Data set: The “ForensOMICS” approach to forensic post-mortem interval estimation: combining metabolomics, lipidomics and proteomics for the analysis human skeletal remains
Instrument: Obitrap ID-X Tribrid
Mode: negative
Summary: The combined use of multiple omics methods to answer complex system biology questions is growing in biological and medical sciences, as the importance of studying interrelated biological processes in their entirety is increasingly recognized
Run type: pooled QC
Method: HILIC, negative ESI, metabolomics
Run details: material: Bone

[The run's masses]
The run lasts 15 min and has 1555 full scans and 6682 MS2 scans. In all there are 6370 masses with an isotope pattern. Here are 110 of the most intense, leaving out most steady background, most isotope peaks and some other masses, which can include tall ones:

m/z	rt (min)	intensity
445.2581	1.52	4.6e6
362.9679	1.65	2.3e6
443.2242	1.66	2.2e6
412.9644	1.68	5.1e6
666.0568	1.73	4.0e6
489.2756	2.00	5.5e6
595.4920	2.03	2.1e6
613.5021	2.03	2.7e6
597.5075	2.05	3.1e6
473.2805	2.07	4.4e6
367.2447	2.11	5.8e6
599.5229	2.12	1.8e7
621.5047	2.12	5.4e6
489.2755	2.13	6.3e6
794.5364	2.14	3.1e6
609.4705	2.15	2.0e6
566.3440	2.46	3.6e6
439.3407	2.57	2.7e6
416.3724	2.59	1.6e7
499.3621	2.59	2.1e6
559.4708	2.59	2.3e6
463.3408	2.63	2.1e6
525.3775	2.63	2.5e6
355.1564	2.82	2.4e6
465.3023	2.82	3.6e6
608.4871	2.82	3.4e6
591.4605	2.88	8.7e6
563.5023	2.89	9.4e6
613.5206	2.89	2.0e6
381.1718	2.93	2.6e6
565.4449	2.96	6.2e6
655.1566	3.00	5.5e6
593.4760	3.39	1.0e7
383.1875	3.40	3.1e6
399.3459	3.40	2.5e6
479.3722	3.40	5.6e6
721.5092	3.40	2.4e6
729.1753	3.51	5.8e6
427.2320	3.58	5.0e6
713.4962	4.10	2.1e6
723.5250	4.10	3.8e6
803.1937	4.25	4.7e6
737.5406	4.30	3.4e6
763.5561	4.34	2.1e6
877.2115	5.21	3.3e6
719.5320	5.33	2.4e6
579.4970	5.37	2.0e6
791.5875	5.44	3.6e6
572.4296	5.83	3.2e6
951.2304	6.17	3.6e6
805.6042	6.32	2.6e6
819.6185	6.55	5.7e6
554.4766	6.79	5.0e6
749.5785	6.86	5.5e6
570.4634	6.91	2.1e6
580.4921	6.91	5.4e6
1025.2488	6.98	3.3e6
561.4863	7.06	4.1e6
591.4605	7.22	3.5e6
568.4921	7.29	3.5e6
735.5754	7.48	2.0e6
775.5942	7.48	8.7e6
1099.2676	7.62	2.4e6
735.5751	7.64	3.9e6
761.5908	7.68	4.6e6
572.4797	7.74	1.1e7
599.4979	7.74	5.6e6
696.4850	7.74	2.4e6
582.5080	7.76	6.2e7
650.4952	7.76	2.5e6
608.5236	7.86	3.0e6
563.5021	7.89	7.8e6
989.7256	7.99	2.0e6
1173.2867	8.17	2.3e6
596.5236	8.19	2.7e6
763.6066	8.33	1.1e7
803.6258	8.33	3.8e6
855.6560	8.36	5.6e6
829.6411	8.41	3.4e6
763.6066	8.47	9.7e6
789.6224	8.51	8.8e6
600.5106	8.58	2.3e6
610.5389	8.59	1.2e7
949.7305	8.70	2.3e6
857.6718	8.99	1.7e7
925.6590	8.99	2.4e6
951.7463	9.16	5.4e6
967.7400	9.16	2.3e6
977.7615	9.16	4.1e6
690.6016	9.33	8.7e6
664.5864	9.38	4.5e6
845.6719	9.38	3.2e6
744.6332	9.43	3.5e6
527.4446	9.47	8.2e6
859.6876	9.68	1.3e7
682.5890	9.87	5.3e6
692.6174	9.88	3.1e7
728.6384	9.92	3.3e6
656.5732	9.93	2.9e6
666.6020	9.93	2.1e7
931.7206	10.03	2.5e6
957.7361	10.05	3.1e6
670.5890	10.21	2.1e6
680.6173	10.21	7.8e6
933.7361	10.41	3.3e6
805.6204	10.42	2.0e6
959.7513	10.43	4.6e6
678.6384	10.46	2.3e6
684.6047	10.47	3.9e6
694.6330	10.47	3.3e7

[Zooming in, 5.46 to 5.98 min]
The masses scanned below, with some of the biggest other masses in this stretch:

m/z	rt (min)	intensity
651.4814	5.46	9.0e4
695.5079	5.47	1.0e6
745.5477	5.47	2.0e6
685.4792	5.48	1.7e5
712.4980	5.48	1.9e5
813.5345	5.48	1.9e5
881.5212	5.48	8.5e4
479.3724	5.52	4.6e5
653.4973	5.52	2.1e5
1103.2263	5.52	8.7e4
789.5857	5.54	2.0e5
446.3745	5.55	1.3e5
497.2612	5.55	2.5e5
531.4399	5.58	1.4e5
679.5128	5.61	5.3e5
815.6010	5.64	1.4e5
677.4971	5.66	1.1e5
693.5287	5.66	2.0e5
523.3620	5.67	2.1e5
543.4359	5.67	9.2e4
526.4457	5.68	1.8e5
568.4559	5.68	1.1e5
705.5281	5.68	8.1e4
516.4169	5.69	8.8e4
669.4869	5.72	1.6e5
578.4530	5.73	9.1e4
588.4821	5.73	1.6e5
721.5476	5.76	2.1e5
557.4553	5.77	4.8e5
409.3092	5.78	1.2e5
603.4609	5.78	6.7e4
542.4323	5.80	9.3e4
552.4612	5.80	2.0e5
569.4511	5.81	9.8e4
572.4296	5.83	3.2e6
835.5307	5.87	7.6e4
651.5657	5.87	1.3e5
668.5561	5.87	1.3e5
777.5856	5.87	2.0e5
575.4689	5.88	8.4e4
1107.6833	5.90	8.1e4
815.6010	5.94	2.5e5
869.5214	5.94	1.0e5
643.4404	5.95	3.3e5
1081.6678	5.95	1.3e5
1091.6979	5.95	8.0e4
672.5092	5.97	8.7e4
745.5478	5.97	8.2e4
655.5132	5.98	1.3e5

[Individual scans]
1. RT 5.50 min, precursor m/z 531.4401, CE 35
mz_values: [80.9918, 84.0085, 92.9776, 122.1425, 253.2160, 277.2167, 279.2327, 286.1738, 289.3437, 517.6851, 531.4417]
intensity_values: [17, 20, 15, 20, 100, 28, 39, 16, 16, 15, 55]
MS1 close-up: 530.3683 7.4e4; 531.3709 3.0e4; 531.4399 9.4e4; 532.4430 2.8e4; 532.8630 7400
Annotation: Ion formula C34H59O4-; adduct and structure open. Likely class: Fatty Acyls.
Annotated peaks: 253.2160: C16H29O2- | 277.2167: C18H29O2- | 279.2327: C18H31O2- | 531.4417: precursor

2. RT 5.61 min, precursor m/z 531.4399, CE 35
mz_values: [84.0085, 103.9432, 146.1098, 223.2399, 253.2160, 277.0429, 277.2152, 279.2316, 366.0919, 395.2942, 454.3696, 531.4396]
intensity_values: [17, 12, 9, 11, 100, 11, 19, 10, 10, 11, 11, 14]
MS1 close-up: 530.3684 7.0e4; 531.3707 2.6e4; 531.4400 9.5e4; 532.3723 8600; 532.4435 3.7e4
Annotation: [M-H]- of C34H60O4; a weak lead is FAHFA 16:1/18:2, CCCCCC=CCC=CC(CCCCCCC(=O)O)OC(=O)CCCCCCCC=CCCCCCC or something close to it. This scan alone may not settle the call.
Annotated peaks: 253.2160: C16H29O2- | 277.2152: C18H29O2- | 279.2316: C18H31O2- | 531.4396: precursor
Possible structures for C34H60O4 [M-H]- (probability): FAHFA 16:1/18:2, CCCCCC=CCC=CC(CCCCCCC(=O)O)OC(=O)CCCCCCCC=CCCCCCC, p=0.15 | CCCCCC=CCC=CCC=CCCCCC(=O)OC(CCCCCCCCCCCCC)CC(=O)O, p=0.11 | CCC=CCC=CCC=CCCCCCCCC(=O)OC(CCCCCCCCCCCCC)CC(=O)O, p=0.06 | CCC=CCC=CCC=CCCCCCCCC(=O)OC(CCCCCCCCCCC)CCCC(=O)O, p=0.05 | CCC=CCC=CCC=CCCCCCCCC(=O)OC(CCCCCC)CCCCCCCCC(=O)O, p=0.04 | other, p=0.59

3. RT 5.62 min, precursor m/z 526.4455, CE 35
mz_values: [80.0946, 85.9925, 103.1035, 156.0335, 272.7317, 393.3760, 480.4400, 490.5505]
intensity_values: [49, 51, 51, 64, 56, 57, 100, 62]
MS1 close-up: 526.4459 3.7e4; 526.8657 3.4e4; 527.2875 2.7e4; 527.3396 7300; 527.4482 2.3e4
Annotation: Ion formula probably C31H60NO5-. Much of the strong signal is not assigned to this ion.

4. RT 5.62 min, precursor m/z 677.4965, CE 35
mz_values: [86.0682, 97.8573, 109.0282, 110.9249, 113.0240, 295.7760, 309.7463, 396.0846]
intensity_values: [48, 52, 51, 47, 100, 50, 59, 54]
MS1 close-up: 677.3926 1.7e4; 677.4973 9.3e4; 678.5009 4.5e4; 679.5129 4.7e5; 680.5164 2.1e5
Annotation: Ion formula probably C40H69O8-. This scan alone may not settle the call.

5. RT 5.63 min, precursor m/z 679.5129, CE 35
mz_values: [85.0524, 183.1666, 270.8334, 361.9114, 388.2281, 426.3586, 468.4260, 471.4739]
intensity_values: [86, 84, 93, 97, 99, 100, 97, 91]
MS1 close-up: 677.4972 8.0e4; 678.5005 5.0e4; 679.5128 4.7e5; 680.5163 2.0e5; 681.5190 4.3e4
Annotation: Ion formula probably C40H71O8-. This scan alone may not settle the call. Much of the strong signal is not assigned to this ion.

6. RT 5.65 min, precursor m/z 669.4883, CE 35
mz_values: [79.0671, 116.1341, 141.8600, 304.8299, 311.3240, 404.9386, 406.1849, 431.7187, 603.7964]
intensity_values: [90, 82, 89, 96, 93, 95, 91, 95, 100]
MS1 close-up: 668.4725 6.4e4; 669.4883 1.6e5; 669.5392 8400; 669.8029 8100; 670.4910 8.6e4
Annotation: Ion formula probably C38H69O9-. Another ion of the same compound would help confirm this. Much of the strong signal is not assigned to this ion.

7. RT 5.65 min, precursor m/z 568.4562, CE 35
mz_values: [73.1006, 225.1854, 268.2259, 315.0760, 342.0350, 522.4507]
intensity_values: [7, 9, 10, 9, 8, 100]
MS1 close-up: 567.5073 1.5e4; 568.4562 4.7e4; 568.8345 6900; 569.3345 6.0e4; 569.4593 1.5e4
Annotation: Ion formula C33H62NO6-; adduct and structure open.
Annotated peaks: 73.1006: C5H13- | 225.1854: C14H25O2- | 268.2259: C16H30NO2- | 522.4507: C32H60NO4- loss of CH2O2

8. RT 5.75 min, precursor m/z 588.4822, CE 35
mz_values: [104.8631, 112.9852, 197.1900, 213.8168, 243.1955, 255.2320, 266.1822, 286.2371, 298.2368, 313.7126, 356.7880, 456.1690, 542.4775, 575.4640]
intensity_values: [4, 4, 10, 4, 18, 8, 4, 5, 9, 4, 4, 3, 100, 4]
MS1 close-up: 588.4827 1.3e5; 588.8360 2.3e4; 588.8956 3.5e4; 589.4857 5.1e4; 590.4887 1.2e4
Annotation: Ion formula C33H66NO7-; adduct and structure open. Likely class: Sphingolipids.
Annotated peaks: 197.1900: C13H25O- | 243.1955: C14H27O3- | 255.2320: C16H31O2- | 286.2371: C16H32NO3- | 298.2368: C17H32NO3- | 542.4775: C32H64NO5- loss of CH2O2

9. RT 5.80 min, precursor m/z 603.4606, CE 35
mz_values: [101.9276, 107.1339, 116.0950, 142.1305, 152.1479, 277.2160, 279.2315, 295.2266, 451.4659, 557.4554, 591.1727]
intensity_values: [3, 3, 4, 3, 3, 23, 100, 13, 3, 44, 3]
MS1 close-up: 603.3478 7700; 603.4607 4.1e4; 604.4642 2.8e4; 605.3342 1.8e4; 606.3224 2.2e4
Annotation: Ion formula C37H63O6-; adduct and structure open. Likely class: Fatty Acyls.
Annotated peaks: 277.2160: C18H29O2- | 279.2315: C18H31O2- | 295.2266: C18H31O3- | 557.4554: C36H61O4- loss of CH2O2

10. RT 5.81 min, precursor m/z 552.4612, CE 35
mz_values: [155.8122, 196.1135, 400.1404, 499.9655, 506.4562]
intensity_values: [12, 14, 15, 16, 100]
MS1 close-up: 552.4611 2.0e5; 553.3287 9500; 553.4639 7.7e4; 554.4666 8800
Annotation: Ion formula probably C33H62NO5-.
Annotated peaks: 196.1135: C14H14N- | 506.4562: C32H60NO3- loss of CH2O2

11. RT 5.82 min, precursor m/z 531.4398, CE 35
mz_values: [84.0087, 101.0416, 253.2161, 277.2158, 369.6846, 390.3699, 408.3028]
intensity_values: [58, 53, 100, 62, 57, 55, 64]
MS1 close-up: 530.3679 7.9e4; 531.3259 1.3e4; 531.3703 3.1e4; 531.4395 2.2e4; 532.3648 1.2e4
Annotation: Ion formula probably C34H59O4-. Much of the strong signal is not assigned to this ion. The spectrum may be mixed.

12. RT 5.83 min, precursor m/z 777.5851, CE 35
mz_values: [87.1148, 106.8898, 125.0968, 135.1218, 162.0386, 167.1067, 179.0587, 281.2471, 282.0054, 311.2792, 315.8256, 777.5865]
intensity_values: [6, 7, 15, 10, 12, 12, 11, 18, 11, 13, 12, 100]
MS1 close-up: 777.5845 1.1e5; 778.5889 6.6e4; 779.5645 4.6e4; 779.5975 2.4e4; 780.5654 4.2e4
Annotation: Ion formula C46H81O9-; adduct and structure open. This scan alone may not settle the call.

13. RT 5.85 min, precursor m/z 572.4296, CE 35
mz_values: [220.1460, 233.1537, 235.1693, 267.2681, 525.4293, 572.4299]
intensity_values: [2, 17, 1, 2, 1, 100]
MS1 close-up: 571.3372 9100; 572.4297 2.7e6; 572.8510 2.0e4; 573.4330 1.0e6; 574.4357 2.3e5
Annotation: Ion formula probably C35H58NO5-.
Annotated peaks: 233.1537: C15H21O2- | 235.1693: C15H23O2- | 267.2681: C18H35O- | 572.4299: precursor

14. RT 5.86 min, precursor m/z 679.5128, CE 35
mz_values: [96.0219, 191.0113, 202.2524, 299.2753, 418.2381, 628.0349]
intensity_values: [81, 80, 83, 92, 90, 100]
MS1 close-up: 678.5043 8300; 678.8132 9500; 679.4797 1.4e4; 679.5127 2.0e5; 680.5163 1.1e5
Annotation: Ion formula probably C40H71O8-. This scan alone may not settle the call. Much of the strong signal is not assigned to this ion.

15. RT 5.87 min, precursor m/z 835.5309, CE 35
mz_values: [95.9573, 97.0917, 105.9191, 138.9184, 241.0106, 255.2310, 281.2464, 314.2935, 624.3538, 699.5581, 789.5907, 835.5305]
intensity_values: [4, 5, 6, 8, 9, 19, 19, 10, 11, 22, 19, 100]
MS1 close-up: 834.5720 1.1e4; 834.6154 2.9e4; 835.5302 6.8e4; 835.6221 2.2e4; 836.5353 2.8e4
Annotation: Lipid: PI 16:0_18:1 (C43H81O13P, [M-H]-).
Annotated peaks: 241.0106: C6H10O8P- | 255.2310: C16H31O2- | 281.2464: C18H33O2- | 835.5305: precursor

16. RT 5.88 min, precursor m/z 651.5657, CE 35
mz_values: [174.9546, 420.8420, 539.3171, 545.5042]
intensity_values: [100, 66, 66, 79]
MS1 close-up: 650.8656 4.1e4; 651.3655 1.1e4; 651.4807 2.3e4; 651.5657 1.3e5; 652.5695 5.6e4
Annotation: Likely inorganic or metal-containing ion.

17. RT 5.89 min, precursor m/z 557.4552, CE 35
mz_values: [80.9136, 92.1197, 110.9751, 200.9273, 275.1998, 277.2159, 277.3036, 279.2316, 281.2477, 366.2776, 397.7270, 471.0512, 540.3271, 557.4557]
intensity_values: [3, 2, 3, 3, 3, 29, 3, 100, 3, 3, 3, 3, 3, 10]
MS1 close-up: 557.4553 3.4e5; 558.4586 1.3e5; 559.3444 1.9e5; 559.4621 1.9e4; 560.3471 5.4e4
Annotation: Ion formula C36H61O4-; adduct and structure open. Likely class: Fatty Acyls.
Annotated peaks: 277.2159: C18H29O2- | 279.2316: C18H31O2- | 557.4557: precursor

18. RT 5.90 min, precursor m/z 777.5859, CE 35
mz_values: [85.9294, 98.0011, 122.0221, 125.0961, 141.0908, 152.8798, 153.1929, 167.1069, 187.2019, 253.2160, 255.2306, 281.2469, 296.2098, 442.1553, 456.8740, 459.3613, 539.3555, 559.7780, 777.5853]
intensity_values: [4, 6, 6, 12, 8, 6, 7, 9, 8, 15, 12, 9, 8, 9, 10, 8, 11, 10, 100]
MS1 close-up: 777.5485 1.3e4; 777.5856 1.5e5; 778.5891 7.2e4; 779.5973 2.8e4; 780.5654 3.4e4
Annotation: Ion formula probably C46H81O9-.
Annotated peaks: 125.0961: C8H13O- | 141.0908: C8H13O2- | 167.1069: C10H15O2- | 253.2160: C16H29O2- | 255.2306: C16H31O2- | 281.2469: C18H33O2- | 539.3555: C30H51O8- | 777.5853: precursor

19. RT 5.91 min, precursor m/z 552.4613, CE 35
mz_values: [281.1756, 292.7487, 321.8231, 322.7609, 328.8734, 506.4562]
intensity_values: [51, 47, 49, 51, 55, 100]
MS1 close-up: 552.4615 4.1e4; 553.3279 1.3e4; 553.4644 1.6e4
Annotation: Ion formula probably C33H62NO5-. Much of the strong signal is not assigned to this ion.

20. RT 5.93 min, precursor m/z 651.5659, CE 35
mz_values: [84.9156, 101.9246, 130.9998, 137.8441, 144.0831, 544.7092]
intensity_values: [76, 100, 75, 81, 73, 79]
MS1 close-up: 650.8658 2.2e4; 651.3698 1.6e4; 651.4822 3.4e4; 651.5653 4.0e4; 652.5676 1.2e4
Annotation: Likely inorganic or metal-containing ion. The spectrum may be mixed.

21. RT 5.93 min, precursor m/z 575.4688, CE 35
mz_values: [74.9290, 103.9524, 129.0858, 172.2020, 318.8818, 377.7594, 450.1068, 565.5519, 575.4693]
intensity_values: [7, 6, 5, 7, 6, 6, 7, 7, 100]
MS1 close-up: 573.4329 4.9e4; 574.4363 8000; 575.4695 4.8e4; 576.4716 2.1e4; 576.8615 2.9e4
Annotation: Ion formula probably C36H63O5-. Another ion of the same compound would help confirm this.

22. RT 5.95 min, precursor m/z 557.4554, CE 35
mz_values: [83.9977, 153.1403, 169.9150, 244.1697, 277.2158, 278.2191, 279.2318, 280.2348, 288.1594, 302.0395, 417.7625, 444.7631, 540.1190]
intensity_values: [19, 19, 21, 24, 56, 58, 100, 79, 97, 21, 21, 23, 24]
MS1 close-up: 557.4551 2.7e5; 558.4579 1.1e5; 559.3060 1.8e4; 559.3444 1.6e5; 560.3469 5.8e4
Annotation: Ion formula C36H61O4-; adduct and structure open. Much of the strong signal is not assigned to this ion.

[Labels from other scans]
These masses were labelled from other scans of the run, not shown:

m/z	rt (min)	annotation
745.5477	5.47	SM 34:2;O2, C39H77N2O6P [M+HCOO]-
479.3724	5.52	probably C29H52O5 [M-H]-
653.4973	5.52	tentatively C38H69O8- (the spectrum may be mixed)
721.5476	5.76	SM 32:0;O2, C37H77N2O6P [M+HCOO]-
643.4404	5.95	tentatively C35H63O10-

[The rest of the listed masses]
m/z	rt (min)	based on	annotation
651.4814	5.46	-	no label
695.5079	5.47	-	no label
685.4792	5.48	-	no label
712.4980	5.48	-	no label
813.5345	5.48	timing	probably [M+HCOO+HCOONa]- of the molecule that gives 745.5477 (SM 34:2;O2)
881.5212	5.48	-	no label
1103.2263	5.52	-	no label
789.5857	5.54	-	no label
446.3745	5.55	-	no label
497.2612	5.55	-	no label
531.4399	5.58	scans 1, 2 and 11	tentatively FAHFA 16:1/18:2 or an isomer, C34H60O4 [M-H]-
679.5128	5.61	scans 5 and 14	tentatively C40H71O8- (the spectrum may be mixed)
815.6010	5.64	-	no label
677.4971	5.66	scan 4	tentatively C40H69O8-
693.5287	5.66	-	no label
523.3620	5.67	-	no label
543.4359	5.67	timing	probably [M+NO3]- of the molecule that gives 526.4457 (tentatively C30H59NO3)
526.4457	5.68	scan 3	tentatively C31H60NO5- (the spectrum may be mixed), which with 516.4169 and 543.4359 fits [M+HCOO]- of C30H59NO3
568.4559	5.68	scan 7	C33H62NO6-
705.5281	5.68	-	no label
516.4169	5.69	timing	probably [M+Cl]- of the molecule that gives 526.4457 (tentatively C30H59NO3)
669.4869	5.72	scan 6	tentatively C38H69O9- (the spectrum may be mixed)
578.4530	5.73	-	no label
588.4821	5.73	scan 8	C33H66NO7-
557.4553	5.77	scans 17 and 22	C36H61O4-
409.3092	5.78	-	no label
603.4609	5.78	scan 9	C37H63O6-
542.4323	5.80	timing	probably [M+Cl]- of the molecule that gives 552.4612 (tentatively C32H61NO3)
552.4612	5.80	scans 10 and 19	tentatively C33H62NO5-, which with 542.4323 and 569.4511 fits [M+HCOO]- of C32H61NO3
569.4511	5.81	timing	probably [M+NO3]- of the molecule that gives 552.4612 (tentatively C32H61NO3)
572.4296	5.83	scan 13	tentatively C35H58NO5-
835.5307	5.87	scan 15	PI 16:0_18:1, C43H81O13P [M-H]-
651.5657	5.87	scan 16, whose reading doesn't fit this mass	no label
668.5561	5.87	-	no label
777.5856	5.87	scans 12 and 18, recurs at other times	probably C46H81O9- (perhaps background, or a peak's tail)
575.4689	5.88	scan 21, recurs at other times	tentatively C36H63O5- (perhaps background, or a peak's tail)
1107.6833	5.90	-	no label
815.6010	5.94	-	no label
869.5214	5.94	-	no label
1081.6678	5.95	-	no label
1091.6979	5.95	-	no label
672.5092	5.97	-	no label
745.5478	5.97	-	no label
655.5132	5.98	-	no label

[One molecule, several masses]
- At 5.47 min, 2 masses probably come from one molecule, SM 34:2;O2 (C39H77N2O6P): 745.5477 [M+HCOO]- and 813.5345 [M+HCOO+HCOONa]-.
- At 5.68 min, 3 masses probably come from one molecule, C30H59NO3: 526.4457 [M+HCOO]-, 516.4169 [M+Cl]- and 543.4359 [M+NO3]-.
- At 5.80 min, 3 masses probably come from one molecule, C32H61NO3: 552.4612 [M+HCOO]-, 542.4323 [M+Cl]- and 569.4511 [M+NO3]-.